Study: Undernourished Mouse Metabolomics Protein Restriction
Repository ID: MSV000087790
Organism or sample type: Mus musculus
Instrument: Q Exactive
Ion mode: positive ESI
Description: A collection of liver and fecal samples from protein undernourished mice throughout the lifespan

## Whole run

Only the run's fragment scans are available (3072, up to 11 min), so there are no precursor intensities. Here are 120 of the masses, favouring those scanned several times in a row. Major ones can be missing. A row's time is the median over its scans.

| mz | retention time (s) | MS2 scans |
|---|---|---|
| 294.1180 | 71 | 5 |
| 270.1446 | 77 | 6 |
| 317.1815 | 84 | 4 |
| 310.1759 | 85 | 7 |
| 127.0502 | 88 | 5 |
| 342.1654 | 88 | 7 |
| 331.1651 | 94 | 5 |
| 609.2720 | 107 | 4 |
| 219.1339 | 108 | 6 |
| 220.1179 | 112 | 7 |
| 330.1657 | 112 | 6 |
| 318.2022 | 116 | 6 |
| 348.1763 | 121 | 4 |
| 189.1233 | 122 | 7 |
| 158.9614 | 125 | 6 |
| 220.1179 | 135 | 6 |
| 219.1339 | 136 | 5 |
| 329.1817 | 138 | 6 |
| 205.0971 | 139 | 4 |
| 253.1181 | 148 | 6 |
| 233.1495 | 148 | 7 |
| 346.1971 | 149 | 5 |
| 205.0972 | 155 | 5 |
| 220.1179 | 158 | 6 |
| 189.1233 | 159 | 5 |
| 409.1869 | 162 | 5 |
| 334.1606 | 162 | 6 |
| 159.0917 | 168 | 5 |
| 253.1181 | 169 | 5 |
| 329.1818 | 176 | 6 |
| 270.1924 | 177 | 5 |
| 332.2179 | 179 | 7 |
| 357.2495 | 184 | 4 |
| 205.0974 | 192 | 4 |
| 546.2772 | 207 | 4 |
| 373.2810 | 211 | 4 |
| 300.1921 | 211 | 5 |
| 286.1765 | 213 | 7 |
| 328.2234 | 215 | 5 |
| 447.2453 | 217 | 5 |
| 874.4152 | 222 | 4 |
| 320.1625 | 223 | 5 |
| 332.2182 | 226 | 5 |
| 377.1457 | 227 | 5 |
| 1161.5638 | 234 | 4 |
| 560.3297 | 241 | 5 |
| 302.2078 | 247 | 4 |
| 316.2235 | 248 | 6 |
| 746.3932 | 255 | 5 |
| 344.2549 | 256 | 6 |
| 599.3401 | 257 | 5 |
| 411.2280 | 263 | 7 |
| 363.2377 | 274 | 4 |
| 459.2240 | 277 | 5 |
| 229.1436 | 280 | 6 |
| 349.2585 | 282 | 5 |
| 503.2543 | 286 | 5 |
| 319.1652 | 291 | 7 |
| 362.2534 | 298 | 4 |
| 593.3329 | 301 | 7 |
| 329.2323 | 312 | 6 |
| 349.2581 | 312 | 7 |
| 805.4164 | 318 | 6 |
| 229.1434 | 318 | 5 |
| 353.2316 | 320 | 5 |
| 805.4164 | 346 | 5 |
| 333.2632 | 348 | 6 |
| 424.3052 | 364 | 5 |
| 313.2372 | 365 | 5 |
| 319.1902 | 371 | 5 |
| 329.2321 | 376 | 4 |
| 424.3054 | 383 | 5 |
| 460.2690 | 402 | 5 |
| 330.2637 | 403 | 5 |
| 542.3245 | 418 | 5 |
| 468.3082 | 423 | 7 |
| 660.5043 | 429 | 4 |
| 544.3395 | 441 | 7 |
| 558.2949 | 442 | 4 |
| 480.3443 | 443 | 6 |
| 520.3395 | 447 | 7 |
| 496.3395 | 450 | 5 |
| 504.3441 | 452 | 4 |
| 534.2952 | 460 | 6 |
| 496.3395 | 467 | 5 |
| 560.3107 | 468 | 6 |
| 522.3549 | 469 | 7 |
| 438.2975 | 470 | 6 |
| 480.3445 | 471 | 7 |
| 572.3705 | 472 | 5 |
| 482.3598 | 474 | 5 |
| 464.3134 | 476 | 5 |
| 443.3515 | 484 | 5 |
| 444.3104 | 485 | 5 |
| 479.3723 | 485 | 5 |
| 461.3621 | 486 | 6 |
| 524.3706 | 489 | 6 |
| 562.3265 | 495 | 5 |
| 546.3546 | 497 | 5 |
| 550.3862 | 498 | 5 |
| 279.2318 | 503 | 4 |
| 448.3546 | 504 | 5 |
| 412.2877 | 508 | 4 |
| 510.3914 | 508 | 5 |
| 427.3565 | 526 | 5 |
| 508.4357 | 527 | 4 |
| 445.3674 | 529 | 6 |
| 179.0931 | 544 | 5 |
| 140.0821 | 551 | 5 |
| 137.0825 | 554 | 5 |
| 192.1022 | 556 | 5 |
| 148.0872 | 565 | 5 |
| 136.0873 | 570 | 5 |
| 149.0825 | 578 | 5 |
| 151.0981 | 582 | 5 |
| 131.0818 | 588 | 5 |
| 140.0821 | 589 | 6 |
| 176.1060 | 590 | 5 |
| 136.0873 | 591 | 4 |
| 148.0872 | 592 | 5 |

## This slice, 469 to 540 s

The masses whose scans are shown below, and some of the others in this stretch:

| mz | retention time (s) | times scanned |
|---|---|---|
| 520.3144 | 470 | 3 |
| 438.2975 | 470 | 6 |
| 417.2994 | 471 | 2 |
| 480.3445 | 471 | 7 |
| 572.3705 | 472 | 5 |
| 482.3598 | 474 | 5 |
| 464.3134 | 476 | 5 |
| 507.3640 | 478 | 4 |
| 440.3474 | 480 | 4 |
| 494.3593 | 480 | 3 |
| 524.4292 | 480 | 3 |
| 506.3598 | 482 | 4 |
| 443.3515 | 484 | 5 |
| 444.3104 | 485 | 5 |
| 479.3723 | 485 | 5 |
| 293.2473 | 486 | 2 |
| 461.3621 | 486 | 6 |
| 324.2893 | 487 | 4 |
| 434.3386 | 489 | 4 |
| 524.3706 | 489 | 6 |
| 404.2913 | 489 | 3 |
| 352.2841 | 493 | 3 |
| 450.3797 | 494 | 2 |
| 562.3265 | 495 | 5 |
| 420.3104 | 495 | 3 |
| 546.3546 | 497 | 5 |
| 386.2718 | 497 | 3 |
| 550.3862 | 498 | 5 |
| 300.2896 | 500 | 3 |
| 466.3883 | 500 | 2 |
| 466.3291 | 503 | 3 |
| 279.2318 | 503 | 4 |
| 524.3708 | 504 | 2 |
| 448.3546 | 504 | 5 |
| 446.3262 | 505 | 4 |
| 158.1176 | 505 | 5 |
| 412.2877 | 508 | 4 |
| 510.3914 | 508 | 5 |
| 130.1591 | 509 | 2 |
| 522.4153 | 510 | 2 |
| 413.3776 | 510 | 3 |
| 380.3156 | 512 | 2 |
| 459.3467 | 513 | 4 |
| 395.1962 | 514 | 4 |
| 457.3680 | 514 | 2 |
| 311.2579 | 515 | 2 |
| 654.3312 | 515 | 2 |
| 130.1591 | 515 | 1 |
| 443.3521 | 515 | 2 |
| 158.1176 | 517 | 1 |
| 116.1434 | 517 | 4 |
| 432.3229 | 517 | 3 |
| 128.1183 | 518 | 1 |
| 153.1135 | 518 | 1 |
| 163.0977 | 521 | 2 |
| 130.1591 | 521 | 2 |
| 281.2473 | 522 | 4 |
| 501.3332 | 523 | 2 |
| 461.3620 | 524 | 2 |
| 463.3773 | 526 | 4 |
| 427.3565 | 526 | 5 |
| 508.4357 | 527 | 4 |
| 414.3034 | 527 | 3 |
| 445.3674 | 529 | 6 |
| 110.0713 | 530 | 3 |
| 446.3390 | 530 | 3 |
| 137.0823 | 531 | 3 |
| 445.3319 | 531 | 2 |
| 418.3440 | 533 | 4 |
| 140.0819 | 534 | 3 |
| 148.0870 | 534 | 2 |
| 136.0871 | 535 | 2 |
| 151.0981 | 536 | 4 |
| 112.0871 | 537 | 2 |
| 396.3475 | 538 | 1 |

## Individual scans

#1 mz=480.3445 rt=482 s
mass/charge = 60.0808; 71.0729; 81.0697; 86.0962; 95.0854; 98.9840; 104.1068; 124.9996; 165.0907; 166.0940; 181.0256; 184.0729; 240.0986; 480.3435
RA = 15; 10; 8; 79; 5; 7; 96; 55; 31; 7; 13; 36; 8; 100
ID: The ion is C24H51NO6P+. Confidence 1.00. Likely class: Glycerophospholipids.
Assigned peaks:
- 480.3435 C24H51NO6P+ (precursor)
- 240.0986 C8H19NO5P+
- 184.0729 C5H15NO4P+
- 181.0256 C5H10O5P+
- 165.0907 C10H13O2+
- 124.9996 C2H6O4P+
- 104.1068 C5H14NO+
- 98.9840 H4O4P+
- 95.0854 C7H11+
- 86.0962 C5H12N+
- 81.0697 C6H9+
- 60.0808 C3H10N+

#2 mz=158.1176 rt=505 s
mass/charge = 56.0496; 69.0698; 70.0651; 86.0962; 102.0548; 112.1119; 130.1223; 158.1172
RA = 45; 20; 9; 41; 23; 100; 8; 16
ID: Ion C8H16NO2+, likely [M+H]+ of C8H15NO2; structure open. Confidence 0.87.
Chance of each structure for C8H15NO2 [M+H]+:
- 2-(ethenylamino)-4-methylpentanoic acid, C=CNC(CC(C)C)C(=O)O: 13%
- 2-methyl-4-(2-methylpropyl)-1,3-oxazolidin-5-one, CC(C)CC1NC(C)OC1=O: 4%
- none of these: 83%
Assigned peaks:
- 158.1172 C8H16NO2+ (precursor)
- 130.1223 C7H16NO+ (loss of CO)
- 112.1119 C7H14N+ (loss of CH2O2)
- 102.0548 C4H8NO2+ (loss of C4H8)
- 86.0962 C5H12N+ (loss of C3H4O2)
- 70.0651 C4H8N+ (loss of C4H8O2)
- 69.0698 C5H9+ (loss of C3H7NO2)
- 56.0496 C3H6N+

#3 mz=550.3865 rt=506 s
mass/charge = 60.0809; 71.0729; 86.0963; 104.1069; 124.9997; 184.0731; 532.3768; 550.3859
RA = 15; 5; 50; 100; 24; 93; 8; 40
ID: Lipid: LPC 20:1 (C28H56NO7P, [M+H]+).
Assigned peaks:
- 550.3859 C28H57NO7P+ (precursor)
- 532.3768 C28H55NO6P+ (loss of H2O)
- 184.0731 C5H15NO4P+
- 124.9997 C2H6O4P+
- 104.1069 C5H14NO+
- 86.0963 C5H12N+
- 60.0809 C3H10N+

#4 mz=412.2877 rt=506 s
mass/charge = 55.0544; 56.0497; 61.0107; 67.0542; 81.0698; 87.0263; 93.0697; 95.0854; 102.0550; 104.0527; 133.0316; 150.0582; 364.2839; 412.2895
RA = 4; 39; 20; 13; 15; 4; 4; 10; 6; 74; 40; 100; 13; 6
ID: [M+H]+ of FA 18:2 amide of methionine, C23H41NO3S; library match, given at the level the spectrum supports. (N-acyl amide).
Assigned peaks:
- 412.2895 C23H42NO3S+ (precursor)
- 364.2839 C22H38NO3+ (loss of CH4S)
- 150.0582 C5H12NO2S+
- 133.0316 C5H9O2S+
- 104.0527 C4H10NS+
- 102.0550 C4H8NO2+
- 95.0854 C7H11+
- 93.0697 C7H9+
- 87.0263 C4H7S+
- 81.0698 C6H9+
- 67.0542 C5H7+
- 61.0107 C2H5S+
- 56.0497 C3H6N+
- 55.0544 C4H7+

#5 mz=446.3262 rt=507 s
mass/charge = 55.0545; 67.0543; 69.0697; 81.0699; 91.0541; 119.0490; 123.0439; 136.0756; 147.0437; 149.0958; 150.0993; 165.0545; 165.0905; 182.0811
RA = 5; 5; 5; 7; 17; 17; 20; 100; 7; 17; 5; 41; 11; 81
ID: The ion is C27H44NO4+. Confidence 1.00. Likely class: Carboxylic acids and derivatives.
Assigned peaks:
- 182.0811 C9H12NO3+
- 165.0905 C10H13O2+
- 165.0545 C9H9O3+
- 149.0958 C10H13O+
- 147.0437 C9H7O2+
- 136.0756 C8H10NO+
- 123.0439 C7H7O2+
- 119.0490 C8H7O+
- 91.0541 C7H7+
- 81.0699 C6H9+
- 69.0697 C5H9+
- 67.0543 C5H7+
- 55.0545 C4H7+

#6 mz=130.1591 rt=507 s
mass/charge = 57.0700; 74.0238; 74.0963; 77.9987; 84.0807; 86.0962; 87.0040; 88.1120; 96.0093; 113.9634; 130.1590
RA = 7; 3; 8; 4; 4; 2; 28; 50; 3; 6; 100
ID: The ion is C8H20N+. Confidence 1.00. Likely class: Organonitrogen compounds.
Assigned peaks:
- 130.1590 C8H20N+ (precursor)
- 88.1120 C5H14N+ (loss of C3H6)
- 74.0963 C4H12N+ (loss of C4H8)
- 57.0700 C4H9+ (loss of C4H11N)

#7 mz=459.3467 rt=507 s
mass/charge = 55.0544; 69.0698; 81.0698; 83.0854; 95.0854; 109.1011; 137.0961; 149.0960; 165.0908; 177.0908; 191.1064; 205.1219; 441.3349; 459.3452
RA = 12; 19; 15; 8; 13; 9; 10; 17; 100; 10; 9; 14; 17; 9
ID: The ion is C29H47O4+. Confidence 1.00. Likely class: Prenol lipids.
Assigned peaks:
- 459.3452 C29H47O4+ (precursor)
- 441.3349 C29H45O3+ (loss of H2O)
- 205.1219 C13H17O2+
- 191.1064 C12H15O2+
- 177.0908 C11H13O2+
- 165.0908 C10H13O2+
- 149.0960 C10H13O+
- 137.0961 C9H13O+
- 109.1011 C8H13+
- 95.0854 C7H11+
- 83.0854 C6H11+
- 81.0698 C6H9+
- 69.0698 C5H9+
- 55.0544 C4H7+

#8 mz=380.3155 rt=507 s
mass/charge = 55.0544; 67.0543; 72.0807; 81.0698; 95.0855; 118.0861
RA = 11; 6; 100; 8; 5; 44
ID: Ion C23H42NO3+, likely [M+H]+ of C23H41NO3; structure open. Confidence 0.97. Likely class: Carboxylic acids and derivatives.
Assigned peaks:
- 118.0861 C5H12NO2+
- 95.0855 C7H11+
- 81.0698 C6H9+
- 72.0807 C4H10N+
- 67.0543 C5H7+
- 55.0544 C4H7+

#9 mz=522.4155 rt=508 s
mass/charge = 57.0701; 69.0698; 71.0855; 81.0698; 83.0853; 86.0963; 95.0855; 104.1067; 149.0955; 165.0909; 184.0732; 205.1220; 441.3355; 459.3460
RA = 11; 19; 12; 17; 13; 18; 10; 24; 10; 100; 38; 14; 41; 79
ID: Formula only (level 4): ion C31H56NO5+; adduct uncertain.
Assigned peaks:
- 459.3460 C29H47O4+
- 441.3355 C29H45O3+
- 205.1220 C13H17O2+
- 165.0909 C10H13O2+
- 149.0955 C10H13O+
- 95.0855 C7H11+
- 83.0853 C6H11+
- 81.0698 C6H9+
- 71.0855 C5H11+
- 69.0698 C5H9+
- 57.0701 C4H9+

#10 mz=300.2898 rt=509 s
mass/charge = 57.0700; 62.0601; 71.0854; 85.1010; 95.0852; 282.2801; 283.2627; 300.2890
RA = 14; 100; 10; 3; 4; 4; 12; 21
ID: [M+H]+, C18H37NO2, CCCCCCCCCCCCCCCC(=O)NCCO, Palmitoylethanolamide [level 2] Shorthand NAE 16:0. The spectrum does not place double bonds or branches. Class: Organic acids and derivatives / Carboximidic acids and derivatives.
Assigned peaks:
- 300.2890 C18H38NO2+ (precursor)
- 283.2627 C18H35O2+ (loss of NH3)
- 95.0852 C7H11+
- 85.1010 C6H13+
- 71.0854 C5H11+
- 62.0601 C2H8NO+
- 57.0700 C4H9+

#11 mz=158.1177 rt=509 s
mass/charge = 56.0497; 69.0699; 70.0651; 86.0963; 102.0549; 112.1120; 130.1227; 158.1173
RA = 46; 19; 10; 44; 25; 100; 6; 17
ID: Ion C8H16NO2+, likely [M+H]+ of C8H15NO2; structure open. Confidence 0.87.
Chance of each structure for C8H15NO2 [M+H]+:
- 2-(ethenylamino)-4-methylpentanoic acid, C=CNC(CC(C)C)C(=O)O: 13%
- 2-methyl-4-(2-methylpropyl)-1,3-oxazolidin-5-one, CC(C)CC1NC(C)OC1=O: 4%
- none of these: 83%
Assigned peaks:
- 158.1173 C8H16NO2+ (precursor)
- 130.1227 C7H16NO+ (loss of CO)
- 112.1120 C7H14N+ (loss of CH2O2)
- 102.0549 C4H8NO2+ (loss of C4H8)
- 86.0963 C5H12N+ (loss of C3H4O2)
- 70.0651 C4H8N+ (loss of C4H8O2)
- 69.0699 C5H9+ (loss of C3H7NO2)
- 56.0497 C3H6N+

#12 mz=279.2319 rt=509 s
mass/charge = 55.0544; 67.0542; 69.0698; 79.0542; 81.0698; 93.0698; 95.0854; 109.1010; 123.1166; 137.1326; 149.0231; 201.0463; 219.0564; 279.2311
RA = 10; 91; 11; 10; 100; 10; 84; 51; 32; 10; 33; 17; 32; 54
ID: The ion is C18H31O2+. Confidence 1.00. Likely class: Fatty Acyls.
Assigned peaks:
- 279.2311 C18H31O2+ (precursor)
- 137.1326 C10H17+
- 123.1166 C9H15+
- 109.1010 C8H13+
- 95.0854 C7H11+
- 93.0698 C7H9+
- 81.0698 C6H9+
- 79.0542 C6H7+
- 69.0698 C5H9+
- 67.0542 C5H7+
- 55.0544 C4H7+

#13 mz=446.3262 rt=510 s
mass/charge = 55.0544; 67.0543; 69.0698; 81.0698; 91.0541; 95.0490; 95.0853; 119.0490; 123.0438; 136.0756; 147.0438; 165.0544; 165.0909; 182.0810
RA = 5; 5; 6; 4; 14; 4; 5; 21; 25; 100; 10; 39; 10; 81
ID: The ion is C27H44NO4+. Confidence 1.00. Likely class: Carboxylic acids and derivatives.
Assigned peaks:
- 182.0810 C9H12NO3+
- 165.0909 C10H13O2+
- 165.0544 C9H9O3+
- 147.0438 C9H7O2+
- 136.0756 C8H10NO+
- 123.0438 C7H7O2+
- 119.0490 C8H7O+
- 95.0853 C7H11+
- 91.0541 C7H7+
- 81.0698 C6H9+
- 69.0698 C5H9+
- 67.0543 C5H7+
- 55.0544 C4H7+

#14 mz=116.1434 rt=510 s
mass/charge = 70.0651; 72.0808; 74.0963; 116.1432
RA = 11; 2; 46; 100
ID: Ion C7H18N+, likely [M+H]+ of C7H17N; structure open. Confidence 0.97. Likely class: Organonitrogen compounds.
Chance of each structure for C7H17N [M+H]+:
- N,N-diethylpropan-2-amine, CCN(CC)C(C)C: 10%
- CCCN(CC)CC: 6%
- none of these: 84%
Assigned peaks:
- 116.1432 C7H18N+ (precursor)
- 74.0963 C4H12N+ (loss of C3H6)
- 72.0808 C4H10N+ (loss of C3H8)

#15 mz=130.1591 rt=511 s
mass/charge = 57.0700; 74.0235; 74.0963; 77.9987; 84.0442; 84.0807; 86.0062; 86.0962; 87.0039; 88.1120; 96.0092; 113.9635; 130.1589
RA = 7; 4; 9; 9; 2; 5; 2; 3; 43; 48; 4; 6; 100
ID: The ion is C8H20N+. Confidence 1.00. Likely class: Organonitrogen compounds.
Assigned peaks:
- 130.1589 C8H20N+ (precursor)
- 88.1120 C5H14N+ (loss of C3H6)
- 86.0962 C5H12N+ (loss of C3H8)
- 74.0963 C4H12N+ (loss of C4H8)
- 57.0700 C4H9+ (loss of C4H11N)

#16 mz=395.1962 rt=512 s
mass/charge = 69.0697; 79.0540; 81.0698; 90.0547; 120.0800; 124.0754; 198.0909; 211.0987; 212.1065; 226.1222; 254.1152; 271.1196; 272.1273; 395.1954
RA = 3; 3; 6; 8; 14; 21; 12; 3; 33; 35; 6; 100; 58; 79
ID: Ion C23H27N2O4+; neutral C23H26N2O4, RDBE 12; structure open.
Assigned peaks:
- 395.1954 C23H27N2O4+ (precursor)
- 272.1273 C16H18NO3+
- 271.1196 C16H17NO3+•
- 226.1222 C15H16NO+
- 212.1065 C14H14NO+
- 198.0909 C13H12NO+
- 124.0754 C7H10NO+
- 120.0800 C8H10N+
- 90.0547 C3H8NO2+
- 81.0698 C6H9+

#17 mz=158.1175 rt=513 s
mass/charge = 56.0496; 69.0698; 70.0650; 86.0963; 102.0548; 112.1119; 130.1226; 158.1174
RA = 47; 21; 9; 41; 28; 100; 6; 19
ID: Ion C8H16NO2+, likely [M+H]+ of C8H15NO2; structure open. Confidence 0.87.
Chance of each structure for C8H15NO2 [M+H]+:
- 2-(ethenylamino)-4-methylpentanoic acid, C=CNC(CC(C)C)C(=O)O: 13%
- 2-methyl-4-(2-methylpropyl)-1,3-oxazolidin-5-one, CC(C)CC1NC(C)OC1=O: 4%
- none of these: 83%
Assigned peaks:
- 158.1174 C8H16NO2+ (precursor)
- 130.1226 C7H16NO+ (loss of CO)
- 112.1119 C7H14N+ (loss of CH2O2)
- 102.0548 C4H8NO2+ (loss of C4H8)
- 86.0963 C5H12N+ (loss of C3H4O2)
- 70.0650 C4H8N+ (loss of C4H8O2)
- 69.0698 C5H9+ (loss of C3H7NO2)
- 56.0496 C3H6N+

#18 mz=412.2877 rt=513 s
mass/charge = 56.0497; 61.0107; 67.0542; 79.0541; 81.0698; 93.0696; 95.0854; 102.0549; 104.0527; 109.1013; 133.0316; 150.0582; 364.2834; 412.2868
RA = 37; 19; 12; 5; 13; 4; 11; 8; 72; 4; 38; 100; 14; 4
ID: [M+H]+ of FA 18:2 amide of methionine, C23H41NO3S; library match, given at the level the spectrum supports. (N-acyl amide).
Assigned peaks:
- 412.2868 C23H42NO3S+ (precursor)
- 364.2834 C22H38NO3+ (loss of CH4S)
- 150.0582 C5H12NO2S+
- 133.0316 C5H9O2S+
- 109.1013 C8H13+
- 104.0527 C4H10NS+
- 102.0549 C4H8NO2+
- 95.0854 C7H11+
- 93.0696 C7H9+
- 81.0698 C6H9+
- 79.0541 C6H7+
- 67.0542 C5H7+
- 61.0107 C2H5S+
- 56.0497 C3H6N+

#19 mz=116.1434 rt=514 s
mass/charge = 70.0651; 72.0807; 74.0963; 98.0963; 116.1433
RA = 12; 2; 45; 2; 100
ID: Ion C7H18N+, likely [M+H]+ of C7H17N; structure open. Confidence 0.96. Likely class: Organonitrogen compounds.
Chance of each structure for C7H17N [M+H]+:
- N,N-diethylpropan-2-amine, CCN(CC)C(C)C: 10%
- CCCN(CC)CC: 6%
- none of these: 84%
Assigned peaks:
- 116.1433 C7H18N+ (precursor)
- 74.0963 C4H12N+ (loss of C3H6)
- 72.0807 C4H10N+ (loss of C3H8)

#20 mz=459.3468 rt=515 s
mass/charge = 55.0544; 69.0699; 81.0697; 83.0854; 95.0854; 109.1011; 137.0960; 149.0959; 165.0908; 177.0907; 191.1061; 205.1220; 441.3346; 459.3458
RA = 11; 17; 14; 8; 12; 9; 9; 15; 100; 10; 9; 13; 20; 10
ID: The ion is C29H47O4+. Confidence 1.00. Likely class: Prenol lipids.
Assigned peaks:
- 459.3458 C29H47O4+ (precursor)
- 441.3346 C29H45O3+ (loss of H2O)
- 205.1220 C13H17O2+
- 191.1061 C12H15O2+
- 177.0907 C11H13O2+
- 165.0908 C10H13O2+
- 149.0959 C10H13O+
- 137.0960 C9H13O+
- 109.1011 C8H13+
- 95.0854 C7H11+
- 83.0854 C6H11+
- 81.0697 C6H9+
- 69.0699 C5H9+
- 55.0544 C4H7+

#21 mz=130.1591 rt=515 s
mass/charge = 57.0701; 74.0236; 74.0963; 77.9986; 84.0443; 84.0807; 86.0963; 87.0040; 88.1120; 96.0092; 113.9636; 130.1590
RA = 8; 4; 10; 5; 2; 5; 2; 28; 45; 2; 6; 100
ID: The ion is C8H20N+. Confidence 1.00. Likely class: Organonitrogen compounds.
Assigned peaks:
- 130.1590 C8H20N+ (precursor)
- 88.1120 C5H14N+ (loss of C3H6)
- 86.0963 C5H12N+ (loss of C3H8)
- 74.0963 C4H12N+ (loss of C4H8)
- 57.0701 C4H9+ (loss of C4H11N)

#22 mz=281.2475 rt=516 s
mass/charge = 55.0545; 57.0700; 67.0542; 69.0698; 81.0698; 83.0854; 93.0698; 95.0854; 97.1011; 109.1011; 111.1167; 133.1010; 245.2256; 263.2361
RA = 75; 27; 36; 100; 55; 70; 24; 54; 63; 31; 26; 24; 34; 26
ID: The ion is C18H33O2+. Confidence 1.00. Likely class: Fatty Acyls.
Assigned peaks:
- 263.2361 C18H31O+ (loss of H2O)
- 245.2256 C18H29+ (loss of 2 H2O)
- 133.1010 C10H13+
- 111.1167 C8H15+
- 109.1011 C8H13+
- 97.1011 C7H13+
- 95.0854 C7H11+
- 93.0698 C7H9+
- 83.0854 C6H11+
- 81.0698 C6H9+
- 69.0698 C5H9+
- 67.0542 C5H7+
- 57.0700 C4H9+
- 55.0545 C4H7+

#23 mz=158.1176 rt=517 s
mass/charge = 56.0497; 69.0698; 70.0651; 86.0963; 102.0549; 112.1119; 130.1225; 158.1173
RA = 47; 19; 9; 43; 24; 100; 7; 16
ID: Ion C8H16NO2+, likely [M+H]+ of C8H15NO2; structure open. Confidence 0.87. Likely class: Carboxylic acids and derivatives.
Chance of each structure for C8H15NO2 [M+H]+:
- 2-(ethenylamino)-4-methylpentanoic acid, C=CNC(CC(C)C)C(=O)O: 13%
- 2-methyl-4-(2-methylpropyl)-1,3-oxazolidin-5-one, CC(C)CC1NC(C)OC1=O: 4%
- none of these: 83%
Assigned peaks:
- 158.1173 C8H16NO2+ (precursor)
- 130.1225 C7H16NO+ (loss of CO)
- 112.1119 C7H14N+ (loss of CH2O2)
- 102.0549 C4H8NO2+ (loss of C4H8)
- 86.0963 C5H12N+ (loss of C3H4O2)
- 70.0651 C4H8N+ (loss of C4H8O2)
- 69.0698 C5H9+ (loss of C3H7NO2)
- 56.0497 C3H6N+

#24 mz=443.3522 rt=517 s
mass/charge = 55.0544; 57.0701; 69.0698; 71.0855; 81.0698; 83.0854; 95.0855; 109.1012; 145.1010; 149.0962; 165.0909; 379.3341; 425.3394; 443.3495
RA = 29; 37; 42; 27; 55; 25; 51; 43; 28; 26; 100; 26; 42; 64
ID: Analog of ergocalciferol (C=C1CCC(O)CC1=CC=C1CCCC2(C)C1CCC2C(C)C=CC(C)C(C)C); mass difference +46.0055, +CH2O2. Likely C29H46O3, observed as [M+H]+. Treat the relationship as a lead only.
Assigned peaks:
- 443.3495 C29H47O3+ (precursor)
- 425.3394 C29H45O2+ (loss of H2O)
- 379.3341 C28H43+ (loss of CH2O2 + H2O)
- 165.0909 C10H13O2+
- 145.1010 C11H13+
- 109.1012 C8H13+
- 95.0855 C7H11+
- 83.0854 C6H11+
- 81.0698 C6H9+
- 71.0855 C5H11+
- 69.0698 C5H9+
- 57.0701 C4H9+
- 55.0544 C4H7+

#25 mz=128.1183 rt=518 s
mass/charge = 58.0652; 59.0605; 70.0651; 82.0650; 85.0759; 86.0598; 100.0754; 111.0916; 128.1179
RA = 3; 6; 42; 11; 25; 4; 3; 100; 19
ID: Ion C6H14N3+, likely [M+H]+ of C6H13N3; structure open. Confidence 0.91.
Chance of each structure for C6H13N3 [M+H]+:
- 2-(2-methyl-4,5-dihydroimidazol-1-yl)ethanamine, CC1=NCCN1CCN: 23%
- (2-methyl-1,4,5,6-tetrahydropyrimidin-6-yl)methanamine, CC1=NCCC(CN)N1: 6%
- 2,6-dimethyl-1,4,5,6-tetrahydropyrimidin-4-amine, CC1=NC(N)CC(C)N1: 4%
- none of these: 67%
Assigned peaks:
- 128.1179 C6H14N3+ (precursor)
- 111.0916 C6H11N2+ (loss of NH3)
- 85.0759 C4H9N2+ (loss of C2H5N)
- 82.0650 C5H8N+ (loss of CH6N2)
- 70.0651 C4H8N+ (loss of C2H6N2)
- 59.0605 C2H7N2+ (loss of C4H7N)

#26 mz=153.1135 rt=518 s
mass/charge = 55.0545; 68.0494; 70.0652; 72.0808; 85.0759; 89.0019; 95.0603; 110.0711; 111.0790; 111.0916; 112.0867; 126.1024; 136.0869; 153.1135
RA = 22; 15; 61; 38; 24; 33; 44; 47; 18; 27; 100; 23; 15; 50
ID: The ion is C7H13N4+. Confidence 0.99.
Assigned peaks:
- 153.1135 C7H13N4+ (precursor)
- 136.0869 C7H10N3+ (loss of NH3)
- 126.1024 C6H12N3+ (loss of HCN)
- 112.0867 C5H10N3+ (loss of C2H3N)
- 111.0916 C6H11N2+ (loss of CH2N2)
- 110.0711 C5H8N3+ (loss of C2H5N)
- 95.0603 C5H7N2+ (loss of C2H6N2)
- 85.0759 C4H9N2+ (loss of C3H4N2)
- 72.0808 C4H10N+ (loss of C3H3N3)
- 70.0652 C4H8N+ (loss of C3H5N3)
- 68.0494 C4H6N+ (loss of C3H7N3)
- 55.0545 C4H7+ (loss of C3H6N4)

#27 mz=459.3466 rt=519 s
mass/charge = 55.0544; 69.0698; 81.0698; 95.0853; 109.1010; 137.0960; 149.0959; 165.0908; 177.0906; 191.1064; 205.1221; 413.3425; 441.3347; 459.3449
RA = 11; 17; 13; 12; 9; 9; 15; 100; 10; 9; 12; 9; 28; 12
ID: Ion C29H47O4+, likely [M+H]+ of C29H46O4; structure open. Confidence 0.73. Likely class: Prenol lipids.
Chance of each structure for C29H46O4 [M+H]+:
- CC(=CCCC(C)CCCC(C)CCCC1(C)CCc2c(C)c(O)c(C)c(C)c2O1)C(=O)O (in silico): 14%
- Cc1c(C)c2c(c(C=O)c1O)CCC(C)(C(=O)CCC(C)CCCC(C)CCCC(C)C)O2: 10%
- none of these: 76%
Assigned peaks:
- 459.3449 C29H47O4+ (precursor)
- 441.3347 C29H45O3+ (loss of H2O)
- 413.3425 C28H45O2+ (loss of CH2O2)
- 205.1221 C13H17O2+
- 191.1064 C12H15O2+
- 177.0906 C11H13O2+
- 165.0908 C10H13O2+
- 149.0959 C10H13O+
- 137.0960 C9H13O+
- 109.1010 C8H13+
- 95.0853 C7H11+
- 81.0698 C6H9+
- 69.0698 C5H9+
- 55.0544 C4H7+

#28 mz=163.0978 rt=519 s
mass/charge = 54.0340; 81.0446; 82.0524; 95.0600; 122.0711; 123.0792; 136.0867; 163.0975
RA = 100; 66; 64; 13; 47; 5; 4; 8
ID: The ion is C8H11N4+. Confidence 1.00.
Assigned peaks:
- 163.0975 C8H11N4+ (precursor)
- 136.0867 C7H10N3+ (loss of HCN)
- 122.0711 C6H8N3+ (loss of C2H3N)
- 95.0600 C5H7N2+ (loss of C3H4N2)
- 81.0446 C4H5N2+ (loss of C4H6N2)
- 54.0340 C3H4N+

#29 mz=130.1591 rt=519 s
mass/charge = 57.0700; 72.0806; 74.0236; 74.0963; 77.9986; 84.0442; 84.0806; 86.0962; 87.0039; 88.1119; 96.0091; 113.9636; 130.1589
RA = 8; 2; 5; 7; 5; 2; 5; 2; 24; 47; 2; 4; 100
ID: The ion is C8H20N+. Confidence 1.00. Likely class: Organonitrogen compounds.
Assigned peaks:
- 130.1589 C8H20N+ (precursor)
- 88.1119 C5H14N+ (loss of C3H6)
- 86.0962 C5H12N+ (loss of C3H8)
- 74.0963 C4H12N+ (loss of C4H8)
- 72.0806 C4H10N+ (loss of C4H10)
- 57.0700 C4H9+ (loss of C4H11N)

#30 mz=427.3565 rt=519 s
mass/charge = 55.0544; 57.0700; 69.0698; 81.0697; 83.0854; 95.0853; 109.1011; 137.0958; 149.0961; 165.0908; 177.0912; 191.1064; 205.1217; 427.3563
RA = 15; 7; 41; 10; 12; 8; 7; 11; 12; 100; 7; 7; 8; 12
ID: The ion is C29H47O2+. Confidence 0.99. Likely class: Prenol lipids.
Assigned peaks:
- 427.3563 C29H47O2+ (precursor)
- 205.1217 C13H17O2+
- 191.1064 C12H15O2+
- 177.0912 C11H13O2+
- 165.0908 C10H13O2+
- 149.0961 C10H13O+
- 137.0958 C9H13O+
- 109.1011 C8H13+
- 95.0853 C7H11+
- 83.0854 C6H11+
- 81.0697 C6H9+
- 69.0698 C5H9+
- 57.0700 C4H9+
- 55.0544 C4H7+

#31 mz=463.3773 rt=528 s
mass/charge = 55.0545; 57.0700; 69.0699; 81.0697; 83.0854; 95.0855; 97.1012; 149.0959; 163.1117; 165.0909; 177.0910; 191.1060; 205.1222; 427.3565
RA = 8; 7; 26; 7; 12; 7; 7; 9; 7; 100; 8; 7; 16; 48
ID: [M+H]+ of C29H50O4; a weak lead is Cc1c(C)c2c(c(C)c1O)CCC(C)(CCCC(C)CCCC(C)(O)CCCC(C)(C)O)O2 or something close to it. Confidence 0.51. Likely class: Prenol lipids.
Chance of each structure for C29H50O4 [M+H]+:
- Cc1c(C)c2c(c(C)c1O)CCC(C)(CCCC(C)CCCC(C)(O)CCCC(C)(C)O)O2: 15%
- Cc1c(C)c2c(c(C)c1O)CCC(C)(CCCC(C)CC(O)CC(C)CCCC(C)(C)O)O2: 5%
- none of these: 80%
Assigned peaks:
- 427.3565 C29H47O2+ (loss of 2 H2O)
- 205.1222 C13H17O2+
- 191.1060 C12H15O2+
- 177.0910 C11H13O2+
- 165.0909 C10H13O2+
- 163.1117 C11H15O+
- 149.0959 C10H13O+
- 97.1012 C7H13+
- 95.0855 C7H11+
- 83.0854 C6H11+
- 81.0697 C6H9+
- 69.0699 C5H9+
- 57.0700 C4H9+
- 55.0545 C4H7+

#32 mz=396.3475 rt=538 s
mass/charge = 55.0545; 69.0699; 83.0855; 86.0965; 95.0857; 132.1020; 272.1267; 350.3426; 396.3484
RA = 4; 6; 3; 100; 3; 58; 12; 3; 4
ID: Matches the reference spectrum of FA 18:1 amide of leucine: C24H45NO3, ion [M+H]+. Belongs to N-acyl amide.
Assigned peaks:
- 396.3484 C24H46NO3+ (precursor)
- 132.1020 C6H14NO2+
- 95.0857 C7H11+
- 86.0965 C5H12N+
- 83.0855 C6H11+
- 69.0699 C5H9+
- 55.0545 C4H7+

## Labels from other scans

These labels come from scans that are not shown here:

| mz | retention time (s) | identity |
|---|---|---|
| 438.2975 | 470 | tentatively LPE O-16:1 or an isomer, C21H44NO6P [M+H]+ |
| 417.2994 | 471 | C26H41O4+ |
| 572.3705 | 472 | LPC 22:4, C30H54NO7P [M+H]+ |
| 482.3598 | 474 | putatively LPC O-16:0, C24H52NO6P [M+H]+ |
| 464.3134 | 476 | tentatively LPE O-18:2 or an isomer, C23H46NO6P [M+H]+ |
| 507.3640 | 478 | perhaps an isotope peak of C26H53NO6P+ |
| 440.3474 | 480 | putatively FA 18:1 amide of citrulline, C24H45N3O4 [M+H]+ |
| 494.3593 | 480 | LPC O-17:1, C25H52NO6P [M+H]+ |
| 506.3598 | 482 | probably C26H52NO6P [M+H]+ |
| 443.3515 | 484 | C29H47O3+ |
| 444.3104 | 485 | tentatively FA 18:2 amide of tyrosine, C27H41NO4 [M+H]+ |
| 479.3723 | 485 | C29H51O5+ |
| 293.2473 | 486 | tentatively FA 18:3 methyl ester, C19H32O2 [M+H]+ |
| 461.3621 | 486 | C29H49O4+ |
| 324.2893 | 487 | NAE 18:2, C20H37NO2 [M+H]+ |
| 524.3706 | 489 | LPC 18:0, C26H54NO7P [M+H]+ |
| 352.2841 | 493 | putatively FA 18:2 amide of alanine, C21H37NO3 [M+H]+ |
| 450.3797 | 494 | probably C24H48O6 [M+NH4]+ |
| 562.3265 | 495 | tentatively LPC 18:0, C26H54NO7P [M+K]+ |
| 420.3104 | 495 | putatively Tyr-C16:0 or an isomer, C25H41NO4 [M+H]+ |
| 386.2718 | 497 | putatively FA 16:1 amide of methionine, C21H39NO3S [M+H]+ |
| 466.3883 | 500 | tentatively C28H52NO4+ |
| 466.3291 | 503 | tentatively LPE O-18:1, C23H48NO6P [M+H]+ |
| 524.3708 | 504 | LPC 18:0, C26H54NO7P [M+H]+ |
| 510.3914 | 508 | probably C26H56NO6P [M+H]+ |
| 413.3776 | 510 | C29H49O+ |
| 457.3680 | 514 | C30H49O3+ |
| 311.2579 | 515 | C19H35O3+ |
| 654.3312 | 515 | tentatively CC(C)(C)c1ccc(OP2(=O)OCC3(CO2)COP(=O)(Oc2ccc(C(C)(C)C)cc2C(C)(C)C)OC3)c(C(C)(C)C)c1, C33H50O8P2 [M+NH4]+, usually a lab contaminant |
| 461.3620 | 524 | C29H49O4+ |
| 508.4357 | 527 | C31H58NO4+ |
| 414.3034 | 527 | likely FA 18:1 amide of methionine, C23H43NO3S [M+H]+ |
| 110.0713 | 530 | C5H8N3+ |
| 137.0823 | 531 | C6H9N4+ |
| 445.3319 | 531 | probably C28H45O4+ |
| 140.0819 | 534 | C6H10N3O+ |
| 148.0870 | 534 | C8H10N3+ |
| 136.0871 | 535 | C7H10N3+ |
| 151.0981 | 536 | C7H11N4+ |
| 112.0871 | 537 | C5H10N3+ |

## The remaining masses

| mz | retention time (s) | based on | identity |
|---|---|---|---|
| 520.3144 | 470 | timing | probably [M+K]+ of the molecule that gives 482.3598 (putatively LPC O-16:0) |
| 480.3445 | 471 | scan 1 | C24H51NO6P+ |
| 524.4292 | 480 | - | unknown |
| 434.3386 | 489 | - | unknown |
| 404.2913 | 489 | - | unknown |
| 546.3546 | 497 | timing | probably [M+Na]+ of the molecule that gives 562.3265 (tentatively LPC 18:0) |
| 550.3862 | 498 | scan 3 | LPC 20:1, C28H56NO7P [M+H]+ |
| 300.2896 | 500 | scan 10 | putatively Palmitoylethanolamide or an isomer, C18H37NO2 [M+H]+ |
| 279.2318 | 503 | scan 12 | C18H31O2+ |
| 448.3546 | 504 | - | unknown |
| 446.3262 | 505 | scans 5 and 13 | C27H44NO4+ |
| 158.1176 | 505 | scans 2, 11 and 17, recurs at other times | probably C8H15NO2 [M+H]+ (perhaps background, or a peak's tail) |
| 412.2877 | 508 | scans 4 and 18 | putatively FA 18:2 amide of methionine, C23H41NO3S [M+H]+ |
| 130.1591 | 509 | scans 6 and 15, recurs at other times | C8H20N+ (perhaps background, or a peak's tail) |
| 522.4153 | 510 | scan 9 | C31H56NO5+ |
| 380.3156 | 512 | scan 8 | probably C23H41NO3 [M+H]+ |
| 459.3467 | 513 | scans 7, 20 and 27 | probably C29H46O4 [M+H]+ |
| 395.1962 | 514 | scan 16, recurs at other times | C23H27N2O4+ (perhaps background, or a peak's tail) |
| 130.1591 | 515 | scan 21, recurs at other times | C8H20N+ (perhaps background, or a peak's tail) |
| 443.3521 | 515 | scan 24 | probably C29H46O3 [M+H]+ |
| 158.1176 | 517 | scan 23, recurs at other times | probably C8H15NO2 [M+H]+ (perhaps background, or a peak's tail) |
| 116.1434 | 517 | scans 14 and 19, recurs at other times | probably C7H17N [M+H]+ (perhaps background, or a peak's tail) |
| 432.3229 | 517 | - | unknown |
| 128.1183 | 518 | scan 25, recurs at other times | probably C6H13N3 [M+H]+ (perhaps background, or a peak's tail) |
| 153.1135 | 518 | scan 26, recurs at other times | C7H13N4+ (perhaps background, or a peak's tail) |
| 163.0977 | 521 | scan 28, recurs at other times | C8H11N4+ (perhaps background, or a peak's tail) |
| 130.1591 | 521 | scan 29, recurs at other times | C8H20N+ (perhaps background, or a peak's tail) |
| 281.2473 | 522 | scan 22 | C18H33O2+ |
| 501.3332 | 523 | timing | probably [M+K]+ of the molecule that gives 463.3773 (C29H50O4) |
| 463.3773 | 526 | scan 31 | tentatively Cc1c(C)c2c(c(C)c1O)CCC(C)(CCCC(C)CCCC(C)(O)CCCC(C)(C)O)O2 or an isomer, C29H50O4 [M+H]+ |
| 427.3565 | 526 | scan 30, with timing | probably [M+H-2H2O]+ of the molecule that gives 463.3773 (C29H50O4) |
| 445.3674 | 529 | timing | probably [M+H-H2O]+ of the molecule that gives 463.3773 (C29H50O4) |
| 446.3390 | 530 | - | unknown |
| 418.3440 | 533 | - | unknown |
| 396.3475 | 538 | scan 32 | putatively FA 18:1 amide of leucine, C24H45NO3 [M+H]+ |

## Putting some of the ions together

- At 474 s, 2 masses probably come from one molecule, putatively LPC O-16:0 (C24H52NO6P): 482.3598 [M+H]+ and 520.3144 [M+K]+.
- At 495 s, 2 masses probably come from one molecule, tentatively LPC 18:0 (C26H54NO7P): 562.3265 [M+K]+ and 546.3546 [M+Na]+.
- At 526 s, 4 masses probably come from one molecule, tentatively Cc1c(C)c2c(c(C)c1O)CCC(C)(CCCC(C)CCCC(C)(O)CCCC(C)(C)O)O2 or an isomer (C29H50O4): 463.3773 [M+H]+, 501.3332 [M+K]+, 445.3674 [M+H-H2O]+ and 427.3565 [M+H-2H2O]+.